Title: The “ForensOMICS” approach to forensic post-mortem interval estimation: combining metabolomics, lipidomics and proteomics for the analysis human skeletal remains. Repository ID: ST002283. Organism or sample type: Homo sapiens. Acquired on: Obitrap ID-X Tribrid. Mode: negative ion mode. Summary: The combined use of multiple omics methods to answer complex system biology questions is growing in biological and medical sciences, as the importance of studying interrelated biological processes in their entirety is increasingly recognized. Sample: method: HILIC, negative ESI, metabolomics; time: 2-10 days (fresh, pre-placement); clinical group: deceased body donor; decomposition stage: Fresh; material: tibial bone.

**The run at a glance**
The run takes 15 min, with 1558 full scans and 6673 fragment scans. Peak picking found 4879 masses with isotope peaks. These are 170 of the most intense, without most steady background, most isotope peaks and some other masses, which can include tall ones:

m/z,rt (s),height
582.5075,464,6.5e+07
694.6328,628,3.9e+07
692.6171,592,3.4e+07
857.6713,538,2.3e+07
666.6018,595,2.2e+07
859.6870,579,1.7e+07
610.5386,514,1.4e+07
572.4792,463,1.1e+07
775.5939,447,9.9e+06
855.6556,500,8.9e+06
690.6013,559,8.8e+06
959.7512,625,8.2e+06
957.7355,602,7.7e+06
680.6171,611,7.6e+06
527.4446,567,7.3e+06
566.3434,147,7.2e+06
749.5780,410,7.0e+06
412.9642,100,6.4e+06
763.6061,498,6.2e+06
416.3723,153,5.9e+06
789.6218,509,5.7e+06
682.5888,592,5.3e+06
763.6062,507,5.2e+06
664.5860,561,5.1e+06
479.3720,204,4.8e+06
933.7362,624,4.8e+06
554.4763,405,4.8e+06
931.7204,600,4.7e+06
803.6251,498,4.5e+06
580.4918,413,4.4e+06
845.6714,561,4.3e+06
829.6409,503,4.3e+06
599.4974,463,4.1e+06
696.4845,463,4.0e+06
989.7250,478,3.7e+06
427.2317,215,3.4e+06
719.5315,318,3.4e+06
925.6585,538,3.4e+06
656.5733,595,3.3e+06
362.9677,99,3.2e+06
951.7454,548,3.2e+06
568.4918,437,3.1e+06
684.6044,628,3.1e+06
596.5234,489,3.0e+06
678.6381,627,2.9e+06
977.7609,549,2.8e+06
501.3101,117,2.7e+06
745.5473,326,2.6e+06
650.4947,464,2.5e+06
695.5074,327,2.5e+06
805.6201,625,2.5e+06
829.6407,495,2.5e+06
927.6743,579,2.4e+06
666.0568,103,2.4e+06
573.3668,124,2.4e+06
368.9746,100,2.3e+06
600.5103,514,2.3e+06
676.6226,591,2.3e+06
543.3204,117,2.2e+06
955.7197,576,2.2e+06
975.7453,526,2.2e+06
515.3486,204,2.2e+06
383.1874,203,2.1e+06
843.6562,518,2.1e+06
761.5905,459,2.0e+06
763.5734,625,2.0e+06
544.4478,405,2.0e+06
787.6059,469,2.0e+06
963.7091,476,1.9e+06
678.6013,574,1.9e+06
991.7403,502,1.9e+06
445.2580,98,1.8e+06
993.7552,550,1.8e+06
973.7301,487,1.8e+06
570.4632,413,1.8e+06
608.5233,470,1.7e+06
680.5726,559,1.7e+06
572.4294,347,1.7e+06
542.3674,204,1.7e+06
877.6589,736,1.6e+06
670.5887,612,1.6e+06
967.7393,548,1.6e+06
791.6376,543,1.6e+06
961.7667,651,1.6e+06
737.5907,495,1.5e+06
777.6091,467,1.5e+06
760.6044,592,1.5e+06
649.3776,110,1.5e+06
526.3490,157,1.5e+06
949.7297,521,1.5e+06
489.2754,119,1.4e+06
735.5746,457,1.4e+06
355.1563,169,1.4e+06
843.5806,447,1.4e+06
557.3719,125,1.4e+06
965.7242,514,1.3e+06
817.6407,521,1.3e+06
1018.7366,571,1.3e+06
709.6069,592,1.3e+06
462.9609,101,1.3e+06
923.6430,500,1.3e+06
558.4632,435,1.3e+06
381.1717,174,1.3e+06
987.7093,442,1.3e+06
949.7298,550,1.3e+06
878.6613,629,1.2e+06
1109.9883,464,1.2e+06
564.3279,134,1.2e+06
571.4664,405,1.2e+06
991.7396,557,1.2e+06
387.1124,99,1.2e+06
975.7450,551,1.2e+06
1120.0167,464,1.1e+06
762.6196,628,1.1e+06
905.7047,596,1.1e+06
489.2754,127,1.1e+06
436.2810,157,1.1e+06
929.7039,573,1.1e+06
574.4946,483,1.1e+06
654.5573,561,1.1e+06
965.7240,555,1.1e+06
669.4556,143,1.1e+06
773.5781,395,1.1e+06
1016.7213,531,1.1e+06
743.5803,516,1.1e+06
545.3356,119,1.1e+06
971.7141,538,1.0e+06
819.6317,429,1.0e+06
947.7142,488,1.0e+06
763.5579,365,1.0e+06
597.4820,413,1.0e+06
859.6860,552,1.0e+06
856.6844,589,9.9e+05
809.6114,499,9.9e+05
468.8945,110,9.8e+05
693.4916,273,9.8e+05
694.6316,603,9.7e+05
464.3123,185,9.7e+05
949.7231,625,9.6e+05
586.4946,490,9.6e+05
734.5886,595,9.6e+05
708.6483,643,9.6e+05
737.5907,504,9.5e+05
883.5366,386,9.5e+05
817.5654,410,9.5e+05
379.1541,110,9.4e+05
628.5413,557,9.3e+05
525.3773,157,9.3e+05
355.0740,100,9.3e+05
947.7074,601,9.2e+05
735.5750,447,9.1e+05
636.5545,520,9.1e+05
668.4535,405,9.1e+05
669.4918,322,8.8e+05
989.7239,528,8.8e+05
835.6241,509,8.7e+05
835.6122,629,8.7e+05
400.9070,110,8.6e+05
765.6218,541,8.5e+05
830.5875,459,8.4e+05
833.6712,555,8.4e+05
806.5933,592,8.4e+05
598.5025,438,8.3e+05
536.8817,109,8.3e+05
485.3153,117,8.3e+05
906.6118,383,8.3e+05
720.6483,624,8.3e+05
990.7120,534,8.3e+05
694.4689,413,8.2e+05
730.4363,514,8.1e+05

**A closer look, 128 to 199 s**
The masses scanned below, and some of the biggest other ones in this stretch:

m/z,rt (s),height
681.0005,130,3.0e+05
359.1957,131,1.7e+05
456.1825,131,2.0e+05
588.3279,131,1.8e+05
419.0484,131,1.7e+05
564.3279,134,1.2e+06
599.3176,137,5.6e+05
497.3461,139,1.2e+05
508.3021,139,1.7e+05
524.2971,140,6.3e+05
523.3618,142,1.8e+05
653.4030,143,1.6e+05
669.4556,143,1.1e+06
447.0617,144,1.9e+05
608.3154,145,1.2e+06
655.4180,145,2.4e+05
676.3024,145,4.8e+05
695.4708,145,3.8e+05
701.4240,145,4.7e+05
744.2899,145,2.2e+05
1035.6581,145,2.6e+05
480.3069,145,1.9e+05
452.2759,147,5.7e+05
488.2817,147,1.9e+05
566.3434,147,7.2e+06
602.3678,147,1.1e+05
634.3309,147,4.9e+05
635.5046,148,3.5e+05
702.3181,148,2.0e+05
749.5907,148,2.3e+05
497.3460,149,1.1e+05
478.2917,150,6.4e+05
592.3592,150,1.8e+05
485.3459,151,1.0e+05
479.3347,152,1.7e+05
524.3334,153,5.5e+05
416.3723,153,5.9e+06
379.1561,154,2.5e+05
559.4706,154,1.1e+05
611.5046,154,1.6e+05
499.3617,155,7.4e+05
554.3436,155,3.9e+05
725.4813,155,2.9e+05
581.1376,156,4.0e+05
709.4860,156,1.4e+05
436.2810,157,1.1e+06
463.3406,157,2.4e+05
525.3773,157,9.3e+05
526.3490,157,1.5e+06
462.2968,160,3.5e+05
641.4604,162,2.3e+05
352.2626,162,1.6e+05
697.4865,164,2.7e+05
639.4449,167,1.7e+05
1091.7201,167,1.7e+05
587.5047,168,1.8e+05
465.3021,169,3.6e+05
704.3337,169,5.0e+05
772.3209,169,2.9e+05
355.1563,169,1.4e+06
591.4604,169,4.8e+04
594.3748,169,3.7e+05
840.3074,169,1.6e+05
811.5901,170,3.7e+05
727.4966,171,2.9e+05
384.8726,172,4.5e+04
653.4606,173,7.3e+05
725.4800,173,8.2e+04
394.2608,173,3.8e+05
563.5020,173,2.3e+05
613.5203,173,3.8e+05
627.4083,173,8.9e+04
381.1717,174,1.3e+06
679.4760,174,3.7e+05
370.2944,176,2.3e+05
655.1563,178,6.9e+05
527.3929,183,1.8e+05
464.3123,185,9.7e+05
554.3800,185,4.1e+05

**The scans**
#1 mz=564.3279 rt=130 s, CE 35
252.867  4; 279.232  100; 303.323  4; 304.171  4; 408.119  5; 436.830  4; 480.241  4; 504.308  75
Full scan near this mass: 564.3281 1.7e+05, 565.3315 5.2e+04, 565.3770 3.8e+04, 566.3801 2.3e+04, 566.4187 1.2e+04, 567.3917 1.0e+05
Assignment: Fragments are those of a lysophosphatidylcholine. Mass fits LPC 18:2, C26H50NO7P, as [M+HCOO]-.
Peaks:
279.232 = C18H31O2-
504.308 = C25H47NO7P- (C2H4O2 lost)

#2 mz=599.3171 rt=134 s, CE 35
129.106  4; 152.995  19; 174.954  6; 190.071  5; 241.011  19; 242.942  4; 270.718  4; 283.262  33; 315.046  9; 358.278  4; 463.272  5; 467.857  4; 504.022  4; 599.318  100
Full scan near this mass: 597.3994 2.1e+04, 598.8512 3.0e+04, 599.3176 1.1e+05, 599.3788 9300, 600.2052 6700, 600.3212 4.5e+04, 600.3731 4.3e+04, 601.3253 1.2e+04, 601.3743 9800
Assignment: [M-H]- of LPI 18:0, C27H53O12P (rule-based lipid annotation).
Peaks:
152.995 = C3H6O5P-
241.011 = C6H10O8P-
283.262 = C18H35O2-
463.272 = C26H39O7-
599.318 = C27H52O12P- (precursor)

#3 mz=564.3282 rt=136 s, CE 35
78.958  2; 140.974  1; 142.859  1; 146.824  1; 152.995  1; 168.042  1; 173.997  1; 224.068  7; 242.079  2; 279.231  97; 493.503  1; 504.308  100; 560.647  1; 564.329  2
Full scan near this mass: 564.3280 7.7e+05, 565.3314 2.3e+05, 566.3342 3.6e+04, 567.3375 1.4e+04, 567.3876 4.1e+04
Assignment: [M+HCOO]- of LPC 18:2, C26H50NO7P (rule-based lipid annotation).
Peaks:
224.068 = C7H15NO5P-
279.231 = C18H31O2-
504.308 = C25H47NO7P- (C2H4O2 lost)
564.329 = C27H51NO9P- (precursor)

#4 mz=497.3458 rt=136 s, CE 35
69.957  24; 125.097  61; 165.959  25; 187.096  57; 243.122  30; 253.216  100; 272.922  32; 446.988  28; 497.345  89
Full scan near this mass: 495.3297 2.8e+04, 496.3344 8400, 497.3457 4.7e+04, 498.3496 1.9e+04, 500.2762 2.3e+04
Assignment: Ion formula C28H49O7-; adduct and structure open. Class: Glycerolipids.
Peaks:
125.097 = C8H13O-
187.096 = C9H15O4-
243.122 = C12H19O5-
253.216 = C16H29O2-
497.345 = C28H49O7- (precursor)

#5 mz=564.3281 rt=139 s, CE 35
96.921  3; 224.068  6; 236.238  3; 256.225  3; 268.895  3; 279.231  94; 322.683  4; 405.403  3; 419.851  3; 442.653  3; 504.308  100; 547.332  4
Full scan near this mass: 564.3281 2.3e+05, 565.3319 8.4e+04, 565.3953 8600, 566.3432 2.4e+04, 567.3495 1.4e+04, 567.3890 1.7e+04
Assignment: Level 3: LPC 18:2 | C26H50NO7P | [M+HCOO]-.
Peaks:
224.068 = C7H15NO5P-
279.231 = C18H31O2-
504.308 = C25H47NO7P- (C2H4O2 lost)

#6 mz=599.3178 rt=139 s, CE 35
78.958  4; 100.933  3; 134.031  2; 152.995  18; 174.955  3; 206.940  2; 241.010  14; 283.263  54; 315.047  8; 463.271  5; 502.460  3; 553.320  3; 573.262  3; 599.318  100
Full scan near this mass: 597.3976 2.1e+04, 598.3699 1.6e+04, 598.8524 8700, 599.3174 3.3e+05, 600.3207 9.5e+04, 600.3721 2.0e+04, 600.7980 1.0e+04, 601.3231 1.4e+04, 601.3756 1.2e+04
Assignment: Level 3: LPI 18:0 | C27H53O12P | [M-H]-. Branching and the place of the chain on the backbone are not determined.
Peaks:
78.958 = O3P-
152.995 = C3H6O5P-
241.010 = C6H10O8P-
283.263 = C18H35O2-
463.271 = C26H39O7-
599.318 = C27H52O12P- (precursor)

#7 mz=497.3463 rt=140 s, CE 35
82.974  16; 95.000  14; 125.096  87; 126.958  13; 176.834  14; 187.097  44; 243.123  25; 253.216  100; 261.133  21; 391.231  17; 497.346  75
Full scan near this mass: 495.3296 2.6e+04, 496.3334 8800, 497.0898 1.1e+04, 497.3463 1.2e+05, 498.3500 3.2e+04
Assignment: Ion formula C28H49O7-; adduct and structure open. Class: Glycerolipids.
Peaks:
125.096 = C8H13O-
187.097 = C9H15O4-
243.123 = C12H19O5-
253.216 = C16H29O2-
261.133 = C12H21O6-
497.346 = C28H49O7- (precursor)

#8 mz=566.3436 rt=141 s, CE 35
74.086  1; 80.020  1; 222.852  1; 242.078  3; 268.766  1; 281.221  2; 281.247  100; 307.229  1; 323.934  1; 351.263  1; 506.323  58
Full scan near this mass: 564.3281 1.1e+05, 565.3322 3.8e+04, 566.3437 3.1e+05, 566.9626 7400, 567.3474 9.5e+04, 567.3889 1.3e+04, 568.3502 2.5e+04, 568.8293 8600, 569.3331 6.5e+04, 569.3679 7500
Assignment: LPC 18:1, C26H52NO7P, [M+HCOO]-; lysophosphatidylcholine by its class-specific fragments.
Peaks:
281.247 = C18H33O2-
506.323 = C25H49NO7P- (C2H4O2 lost)

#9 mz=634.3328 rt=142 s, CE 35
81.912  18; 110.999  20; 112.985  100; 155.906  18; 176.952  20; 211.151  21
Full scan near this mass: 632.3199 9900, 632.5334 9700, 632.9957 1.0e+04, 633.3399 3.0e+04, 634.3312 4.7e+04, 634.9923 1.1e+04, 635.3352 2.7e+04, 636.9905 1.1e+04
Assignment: Comes out with scan 8, and together they fit one molecule, C26H52NO7P, as [M+HCOO]- there and [M+HCOO+HCOONa]- here. So this ion is probably C28H54NNaO11P-.
Peaks:
112.985 = C2H2NaO4-

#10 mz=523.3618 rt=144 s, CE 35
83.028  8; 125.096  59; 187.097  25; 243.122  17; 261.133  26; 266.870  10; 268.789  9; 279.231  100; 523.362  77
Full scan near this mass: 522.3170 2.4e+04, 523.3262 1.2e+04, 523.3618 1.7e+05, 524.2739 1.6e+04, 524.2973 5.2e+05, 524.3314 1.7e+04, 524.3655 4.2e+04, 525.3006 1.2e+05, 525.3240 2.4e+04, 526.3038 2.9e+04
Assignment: Ion formula C30H51O7-; adduct and structure open. Class: Glycerolipids.
Peaks:
125.096 = C8H13O-
187.097 = C9H15O4-
243.122 = C12H19O5-
261.133 = C12H21O6-
279.231 = C18H31O2-
523.362 = C30H51O7- (precursor)

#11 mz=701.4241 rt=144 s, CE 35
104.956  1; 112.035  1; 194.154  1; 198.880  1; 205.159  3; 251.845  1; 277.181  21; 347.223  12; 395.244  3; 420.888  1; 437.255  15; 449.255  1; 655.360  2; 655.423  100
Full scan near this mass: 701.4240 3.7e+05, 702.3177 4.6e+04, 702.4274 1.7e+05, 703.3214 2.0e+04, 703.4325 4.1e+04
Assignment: Ion formula C40H61O10-; adduct and structure open.
Peaks:
277.181 = C17H25O3-
347.223 = C21H31O4-
437.255 = C24H37O7-
655.423 = C39H59O8- (CH2O2 lost)

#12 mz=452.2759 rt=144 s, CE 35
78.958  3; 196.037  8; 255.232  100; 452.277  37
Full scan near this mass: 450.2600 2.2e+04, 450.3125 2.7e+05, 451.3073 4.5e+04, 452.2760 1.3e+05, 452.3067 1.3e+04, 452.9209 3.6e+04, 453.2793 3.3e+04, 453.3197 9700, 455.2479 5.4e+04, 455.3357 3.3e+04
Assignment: Ion formula C21H43NO7P-; adduct and structure open. Class: Glycerophospholipids.
Peaks:
196.037 = C5H11NO5P-
255.232 = C16H31O2-
452.277 = C21H43NO7P- (precursor)

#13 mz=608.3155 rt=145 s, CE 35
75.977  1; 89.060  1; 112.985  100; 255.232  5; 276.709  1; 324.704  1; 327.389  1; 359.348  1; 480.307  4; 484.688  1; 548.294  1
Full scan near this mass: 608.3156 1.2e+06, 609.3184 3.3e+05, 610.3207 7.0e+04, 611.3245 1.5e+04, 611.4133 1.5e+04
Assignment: Ion formula C26H52NNaO11P-; adduct and structure open. Another ion of the same compound would help confirm this.
Peaks:
112.985 = C2H2NaO4-
255.232 = C16H31O2-

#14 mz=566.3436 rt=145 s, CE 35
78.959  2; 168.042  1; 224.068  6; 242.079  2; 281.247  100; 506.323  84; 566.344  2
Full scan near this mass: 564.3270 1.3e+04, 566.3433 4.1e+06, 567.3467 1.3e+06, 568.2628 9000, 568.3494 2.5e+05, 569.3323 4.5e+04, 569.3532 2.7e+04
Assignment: Level 3: LPC 18:1 | C26H52NO7P | [M+HCOO]-. The chain is known only by its carbons and double bonds.
Peaks:
224.068 = C7H15NO5P-
281.247 = C18H33O2-
506.323 = C25H49NO7P- (C2H4O2 lost)
566.344 = C27H53NO9P- (precursor)

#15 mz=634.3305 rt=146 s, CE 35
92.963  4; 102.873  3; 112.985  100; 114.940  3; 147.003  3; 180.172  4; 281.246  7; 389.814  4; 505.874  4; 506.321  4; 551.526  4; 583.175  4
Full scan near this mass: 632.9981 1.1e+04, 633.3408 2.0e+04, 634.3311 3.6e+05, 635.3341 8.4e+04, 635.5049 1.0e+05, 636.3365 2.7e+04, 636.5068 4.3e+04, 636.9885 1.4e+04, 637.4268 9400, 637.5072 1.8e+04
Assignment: Appears at about the same time as scan 8, and together they fit one molecule, C26H52NO7P, as [M+HCOO]- there and [M+HCOO+HCOONa]- here. The ion is then C28H54NNaO11P-.
Peaks:
112.985 = C2H2NaO4-

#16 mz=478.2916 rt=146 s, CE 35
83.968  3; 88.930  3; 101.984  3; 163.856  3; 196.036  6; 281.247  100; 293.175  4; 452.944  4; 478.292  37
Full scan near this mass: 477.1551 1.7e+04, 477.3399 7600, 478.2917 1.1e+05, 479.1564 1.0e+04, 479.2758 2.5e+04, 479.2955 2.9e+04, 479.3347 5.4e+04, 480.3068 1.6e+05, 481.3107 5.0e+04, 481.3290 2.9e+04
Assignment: LPE 18:1, C23H46NO7P, [M-H]-; lysophosphatidylethanolamine by its class-specific fragments.
Peaks:
196.036 = C5H11NO5P-
281.247 = C18H33O2-
478.292 = C23H45NO7P- (precursor)

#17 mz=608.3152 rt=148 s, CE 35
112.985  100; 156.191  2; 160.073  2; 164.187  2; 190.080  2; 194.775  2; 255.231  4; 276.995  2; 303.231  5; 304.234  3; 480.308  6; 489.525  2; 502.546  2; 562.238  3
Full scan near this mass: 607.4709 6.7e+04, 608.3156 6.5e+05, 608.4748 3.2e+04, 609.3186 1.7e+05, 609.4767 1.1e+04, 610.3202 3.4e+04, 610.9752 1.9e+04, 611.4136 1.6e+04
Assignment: Ion formula C26H52NNaO11P-; adduct and structure open. Another ion of the same compound would help confirm this.
Peaks:
112.985 = C2H2NaO4-

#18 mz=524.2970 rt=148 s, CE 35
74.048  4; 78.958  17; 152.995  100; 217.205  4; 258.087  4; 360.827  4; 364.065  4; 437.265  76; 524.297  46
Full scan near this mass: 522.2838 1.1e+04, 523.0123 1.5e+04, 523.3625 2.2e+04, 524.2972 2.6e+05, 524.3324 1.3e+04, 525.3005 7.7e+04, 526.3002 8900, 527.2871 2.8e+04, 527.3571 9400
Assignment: Ion formula C24H47NO9P-; adduct and structure open. Class: Glycerophospholipids.
Peaks:
78.958 = O3P-
152.995 = C3H6O5P-
437.265 = C21H42O7P- (C3H5NO2 lost)
524.297 = C24H47NO9P- (precursor)

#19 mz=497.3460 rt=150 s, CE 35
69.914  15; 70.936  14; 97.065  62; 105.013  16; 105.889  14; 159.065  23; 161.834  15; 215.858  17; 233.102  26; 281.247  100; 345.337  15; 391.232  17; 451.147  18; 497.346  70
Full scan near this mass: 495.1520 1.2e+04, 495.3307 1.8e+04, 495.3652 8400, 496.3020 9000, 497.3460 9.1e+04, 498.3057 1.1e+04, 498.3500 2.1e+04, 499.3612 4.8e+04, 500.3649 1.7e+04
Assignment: Ion formula C28H49O7-; adduct and structure open. Class: Glycerolipids.
Peaks:
97.065 = C6H9O-
159.065 = C7H11O4-
233.102 = C10H17O6-
281.247 = C18H33O2-
345.337 = C21H45O3-
497.346 = C28H49O7- (precursor)

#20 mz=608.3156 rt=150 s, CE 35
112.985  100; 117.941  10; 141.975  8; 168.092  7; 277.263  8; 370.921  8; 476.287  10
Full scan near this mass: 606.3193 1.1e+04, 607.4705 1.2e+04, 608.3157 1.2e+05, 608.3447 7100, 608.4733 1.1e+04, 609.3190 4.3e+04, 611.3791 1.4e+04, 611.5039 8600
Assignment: Ion formula C26H52NNaO11P-; adduct and structure open. Another ion of the same compound would help confirm this.
Peaks:
112.985 = C2H2NaO4-
141.975 = C2HNNaO5-

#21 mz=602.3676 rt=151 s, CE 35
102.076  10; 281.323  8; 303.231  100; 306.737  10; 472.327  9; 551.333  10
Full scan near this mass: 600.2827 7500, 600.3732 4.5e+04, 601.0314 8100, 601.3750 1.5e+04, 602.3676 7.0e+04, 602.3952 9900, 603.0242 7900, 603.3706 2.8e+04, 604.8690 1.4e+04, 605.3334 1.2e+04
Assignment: Ranked ion formulas (unconfirmed): C27H57NO11P-, score 0.38; C34H52NO8-, score 0.12.

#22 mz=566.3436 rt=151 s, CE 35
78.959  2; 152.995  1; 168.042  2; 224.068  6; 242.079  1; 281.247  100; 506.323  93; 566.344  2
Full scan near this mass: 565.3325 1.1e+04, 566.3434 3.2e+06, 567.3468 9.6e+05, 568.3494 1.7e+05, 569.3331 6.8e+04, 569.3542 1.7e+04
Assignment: Fragments are those of a lysophosphatidylcholine. Mass fits LPC 18:1, C26H52NO7P, as [M+HCOO]-.
Peaks:
224.068 = C7H15NO5P-
281.247 = C18H33O2-
506.323 = C25H49NO7P- (C2H4O2 lost)
566.344 = C27H53NO9P- (precursor)

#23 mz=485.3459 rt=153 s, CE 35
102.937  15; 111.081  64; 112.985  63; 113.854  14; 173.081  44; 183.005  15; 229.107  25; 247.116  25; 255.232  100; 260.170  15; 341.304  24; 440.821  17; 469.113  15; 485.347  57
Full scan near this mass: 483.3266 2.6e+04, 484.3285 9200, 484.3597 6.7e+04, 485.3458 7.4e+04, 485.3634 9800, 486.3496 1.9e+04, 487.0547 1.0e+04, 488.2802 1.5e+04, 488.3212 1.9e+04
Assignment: Ion formula C27H49O7-; adduct and structure open. Class: Glycerolipids.
Peaks:
111.081 = C7H11O-
173.081 = C8H13O4-
229.107 = C11H17O5-
247.116 = C11H19O6-
255.232 = C16H31O2-
341.304 = C21H41O3-
485.347 = C27H49O7- (precursor)

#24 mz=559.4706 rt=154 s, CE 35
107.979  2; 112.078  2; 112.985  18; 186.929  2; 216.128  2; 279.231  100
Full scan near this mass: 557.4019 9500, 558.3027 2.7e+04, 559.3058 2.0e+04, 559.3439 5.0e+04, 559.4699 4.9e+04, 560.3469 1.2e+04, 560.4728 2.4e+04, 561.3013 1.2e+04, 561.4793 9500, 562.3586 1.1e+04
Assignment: Ion formula C36H63O4-; adduct and structure open. Class: Fatty Acyls.
Peaks:
279.231 = C18H31O2-

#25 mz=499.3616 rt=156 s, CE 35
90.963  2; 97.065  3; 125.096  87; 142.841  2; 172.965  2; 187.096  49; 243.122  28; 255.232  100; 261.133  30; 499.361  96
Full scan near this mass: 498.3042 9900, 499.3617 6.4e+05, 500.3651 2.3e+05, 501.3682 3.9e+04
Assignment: Ion formula C28H51O7-; adduct and structure open. Class: Glycerolipids.
Peaks:
125.096 = C8H13O-
187.096 = C9H15O4-
243.122 = C12H19O5-
255.232 = C16H31O2-
261.133 = C12H21O6-
499.361 = C28H51O7- (precursor)

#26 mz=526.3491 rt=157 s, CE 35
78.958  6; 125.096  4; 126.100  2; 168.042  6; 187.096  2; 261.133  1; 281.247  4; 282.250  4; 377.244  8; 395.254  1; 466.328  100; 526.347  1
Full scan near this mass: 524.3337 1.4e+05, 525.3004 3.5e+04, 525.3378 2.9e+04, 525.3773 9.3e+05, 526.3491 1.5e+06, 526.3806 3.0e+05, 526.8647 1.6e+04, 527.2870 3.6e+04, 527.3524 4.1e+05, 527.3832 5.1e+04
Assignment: C25H53NO8P-; most likely C24H52NO6P as [M+HCOO]-. No structure assigned. Class: Glycerophospholipids.
Peaks:
78.958 = O3P-
168.042 = C4H11NO4P-
377.244 = C19H38O5P-
466.328 = C23H49NO6P- (C2H4O2 lost)
526.347 = C25H53NO8P- (precursor)

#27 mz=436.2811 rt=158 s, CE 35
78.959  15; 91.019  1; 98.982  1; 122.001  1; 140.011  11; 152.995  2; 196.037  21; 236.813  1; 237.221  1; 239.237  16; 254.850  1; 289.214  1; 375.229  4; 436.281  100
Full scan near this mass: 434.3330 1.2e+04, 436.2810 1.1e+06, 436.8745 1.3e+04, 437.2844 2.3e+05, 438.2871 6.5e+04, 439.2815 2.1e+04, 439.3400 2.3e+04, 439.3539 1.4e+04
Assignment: Ion formula C21H43NO6P-; adduct and structure open. Class: Glycerophospholipids.
Peaks:
78.959 = O3P-
122.001 = C2H5NO3P-
140.011 = C2H7NO4P-
152.995 = C3H6O5P-
196.037 = C5H11NO5P-
237.221 = C16H29O-
239.237 = C16H31O-
375.229 = C19H36O5P- (C2H7NO lost)
436.281 = C21H43NO6P- (precursor)

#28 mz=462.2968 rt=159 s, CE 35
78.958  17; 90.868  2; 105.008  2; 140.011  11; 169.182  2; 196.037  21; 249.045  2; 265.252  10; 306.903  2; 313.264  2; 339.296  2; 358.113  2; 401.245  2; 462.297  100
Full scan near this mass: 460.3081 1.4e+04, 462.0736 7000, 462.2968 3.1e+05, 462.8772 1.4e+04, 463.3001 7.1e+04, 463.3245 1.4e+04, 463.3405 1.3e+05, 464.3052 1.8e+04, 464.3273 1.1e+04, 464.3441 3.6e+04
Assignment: Ion formula C23H45NO6P-; adduct and structure open. Class: Glycerophospholipids.
Peaks:
78.958 = O3P-
140.011 = C2H7NO4P-
196.037 = C5H11NO5P-
265.252 = C18H33O-
401.245 = C21H38O5P- (C2H7NO lost)
462.297 = C23H45NO6P- (precursor)

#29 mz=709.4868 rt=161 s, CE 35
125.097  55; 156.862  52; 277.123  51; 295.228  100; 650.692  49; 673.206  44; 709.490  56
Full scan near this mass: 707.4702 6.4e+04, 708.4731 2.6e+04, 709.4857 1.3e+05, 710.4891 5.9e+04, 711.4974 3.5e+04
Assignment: Ion formula C38H68F3O8-; adduct and structure open. Another ion of the same compound would help confirm this.

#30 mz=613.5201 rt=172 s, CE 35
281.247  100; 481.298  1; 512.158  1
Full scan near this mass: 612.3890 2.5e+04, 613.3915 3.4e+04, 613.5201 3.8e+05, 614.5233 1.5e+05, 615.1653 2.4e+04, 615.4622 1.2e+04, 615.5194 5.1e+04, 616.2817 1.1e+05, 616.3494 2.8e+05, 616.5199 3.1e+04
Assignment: Ion formula C40H69O4-; adduct and structure open.
Peaks:
281.247 = C18H33O2-

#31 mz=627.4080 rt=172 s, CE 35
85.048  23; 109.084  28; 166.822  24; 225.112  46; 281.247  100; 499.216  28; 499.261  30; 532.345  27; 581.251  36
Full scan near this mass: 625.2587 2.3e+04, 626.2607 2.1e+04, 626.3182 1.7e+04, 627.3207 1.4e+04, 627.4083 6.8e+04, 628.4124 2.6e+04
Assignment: Ion formula C34H59O10-; adduct and structure open. This scan alone may not settle the call.

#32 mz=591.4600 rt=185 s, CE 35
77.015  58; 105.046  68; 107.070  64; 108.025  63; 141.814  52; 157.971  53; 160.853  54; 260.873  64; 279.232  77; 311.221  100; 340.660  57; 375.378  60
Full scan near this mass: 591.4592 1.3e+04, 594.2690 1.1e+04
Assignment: Ion formula probably C36H63O6-. This scan alone may not settle the call. Some main peaks are unassigned, so the spectrum may be mixed.

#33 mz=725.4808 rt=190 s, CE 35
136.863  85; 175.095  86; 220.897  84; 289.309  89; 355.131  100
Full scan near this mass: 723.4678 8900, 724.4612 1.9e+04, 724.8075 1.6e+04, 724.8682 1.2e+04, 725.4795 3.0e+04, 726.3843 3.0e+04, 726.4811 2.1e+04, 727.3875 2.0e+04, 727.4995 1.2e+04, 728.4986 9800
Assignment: Ion formula probably C40H69O11-. Another ion of the same compound would help confirm this. Some main peaks are unassigned, so the spectrum may be mixed.

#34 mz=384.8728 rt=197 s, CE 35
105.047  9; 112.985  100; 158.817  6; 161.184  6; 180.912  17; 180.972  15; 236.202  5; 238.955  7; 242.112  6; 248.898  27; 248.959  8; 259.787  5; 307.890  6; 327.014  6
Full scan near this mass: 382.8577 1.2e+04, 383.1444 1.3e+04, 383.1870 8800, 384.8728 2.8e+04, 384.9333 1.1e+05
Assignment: Reads as inorganic or metal-containing ion. The spectrum may be mixed.

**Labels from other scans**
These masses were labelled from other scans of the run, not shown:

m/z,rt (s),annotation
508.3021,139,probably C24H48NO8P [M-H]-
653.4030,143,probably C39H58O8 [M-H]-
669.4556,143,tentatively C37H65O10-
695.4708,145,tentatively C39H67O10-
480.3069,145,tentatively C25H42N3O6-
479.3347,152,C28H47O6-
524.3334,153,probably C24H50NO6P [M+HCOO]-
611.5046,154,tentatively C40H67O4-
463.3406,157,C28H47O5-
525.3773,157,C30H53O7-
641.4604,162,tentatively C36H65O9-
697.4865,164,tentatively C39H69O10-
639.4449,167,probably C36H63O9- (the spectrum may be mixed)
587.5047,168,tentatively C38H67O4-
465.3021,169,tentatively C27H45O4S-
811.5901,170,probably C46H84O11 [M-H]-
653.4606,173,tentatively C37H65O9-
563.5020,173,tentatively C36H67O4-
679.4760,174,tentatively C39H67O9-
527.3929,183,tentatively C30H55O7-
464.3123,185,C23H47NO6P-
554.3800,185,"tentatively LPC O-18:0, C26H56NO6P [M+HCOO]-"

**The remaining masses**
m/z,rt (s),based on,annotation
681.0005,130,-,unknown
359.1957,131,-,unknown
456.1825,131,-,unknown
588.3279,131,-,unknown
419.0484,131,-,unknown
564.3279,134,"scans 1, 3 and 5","LPC 18:2, C26H50NO7P [M+HCOO]-"
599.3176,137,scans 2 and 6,"LPI 18:0, C27H53O12P [M-H]-"
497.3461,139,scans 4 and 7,C28H49O7-
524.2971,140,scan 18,C24H47NO9P-
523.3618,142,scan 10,C30H51O7-
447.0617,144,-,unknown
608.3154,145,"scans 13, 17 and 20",probably C26H52NNaO11P-
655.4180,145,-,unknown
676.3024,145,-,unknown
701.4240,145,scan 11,C40H61O10-
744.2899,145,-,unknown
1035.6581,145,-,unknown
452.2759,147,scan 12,C21H43NO7P-
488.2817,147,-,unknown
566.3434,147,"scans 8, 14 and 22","LPC 18:1, C26H52NO7P [M+HCOO]-"
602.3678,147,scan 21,unknown
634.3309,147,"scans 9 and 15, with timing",probably [M+HCOO+HCOONa]- of the molecule that gives 566.3434 (LPC 18:1)
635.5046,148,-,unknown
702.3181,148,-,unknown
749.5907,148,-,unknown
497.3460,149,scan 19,C28H49O7-
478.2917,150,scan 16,"LPE 18:1, C23H46NO7P [M-H]-"
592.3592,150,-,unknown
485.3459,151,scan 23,C27H49O7-
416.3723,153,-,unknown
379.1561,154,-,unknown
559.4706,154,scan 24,C36H63O4-
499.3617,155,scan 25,C28H51O7-
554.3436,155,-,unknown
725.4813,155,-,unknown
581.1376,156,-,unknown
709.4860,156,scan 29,probably C38H68F3O8-
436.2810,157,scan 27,C21H43NO6P-
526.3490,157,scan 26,probably C24H52NO6P [M+HCOO]-
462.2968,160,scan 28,C23H45NO6P-
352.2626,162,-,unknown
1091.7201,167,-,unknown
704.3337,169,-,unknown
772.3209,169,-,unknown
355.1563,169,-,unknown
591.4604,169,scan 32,tentatively C36H63O6- (the spectrum may be mixed)
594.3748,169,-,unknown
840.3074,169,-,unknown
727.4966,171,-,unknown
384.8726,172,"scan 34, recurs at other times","probably an inorganic or metal-containing ion (perhaps background, or a peak's tail)"
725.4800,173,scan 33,tentatively C40H69O11- (the spectrum may be mixed)
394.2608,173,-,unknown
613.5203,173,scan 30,C40H69O4-
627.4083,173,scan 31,probably C34H59O10-
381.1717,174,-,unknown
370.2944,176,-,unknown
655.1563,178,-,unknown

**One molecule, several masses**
- At 147 s, 2 masses probably come from one molecule, LPC 18:1 (C26H52NO7P): 566.3434 [M+HCOO]- and 634.3309 [M+HCOO+HCOONa]-.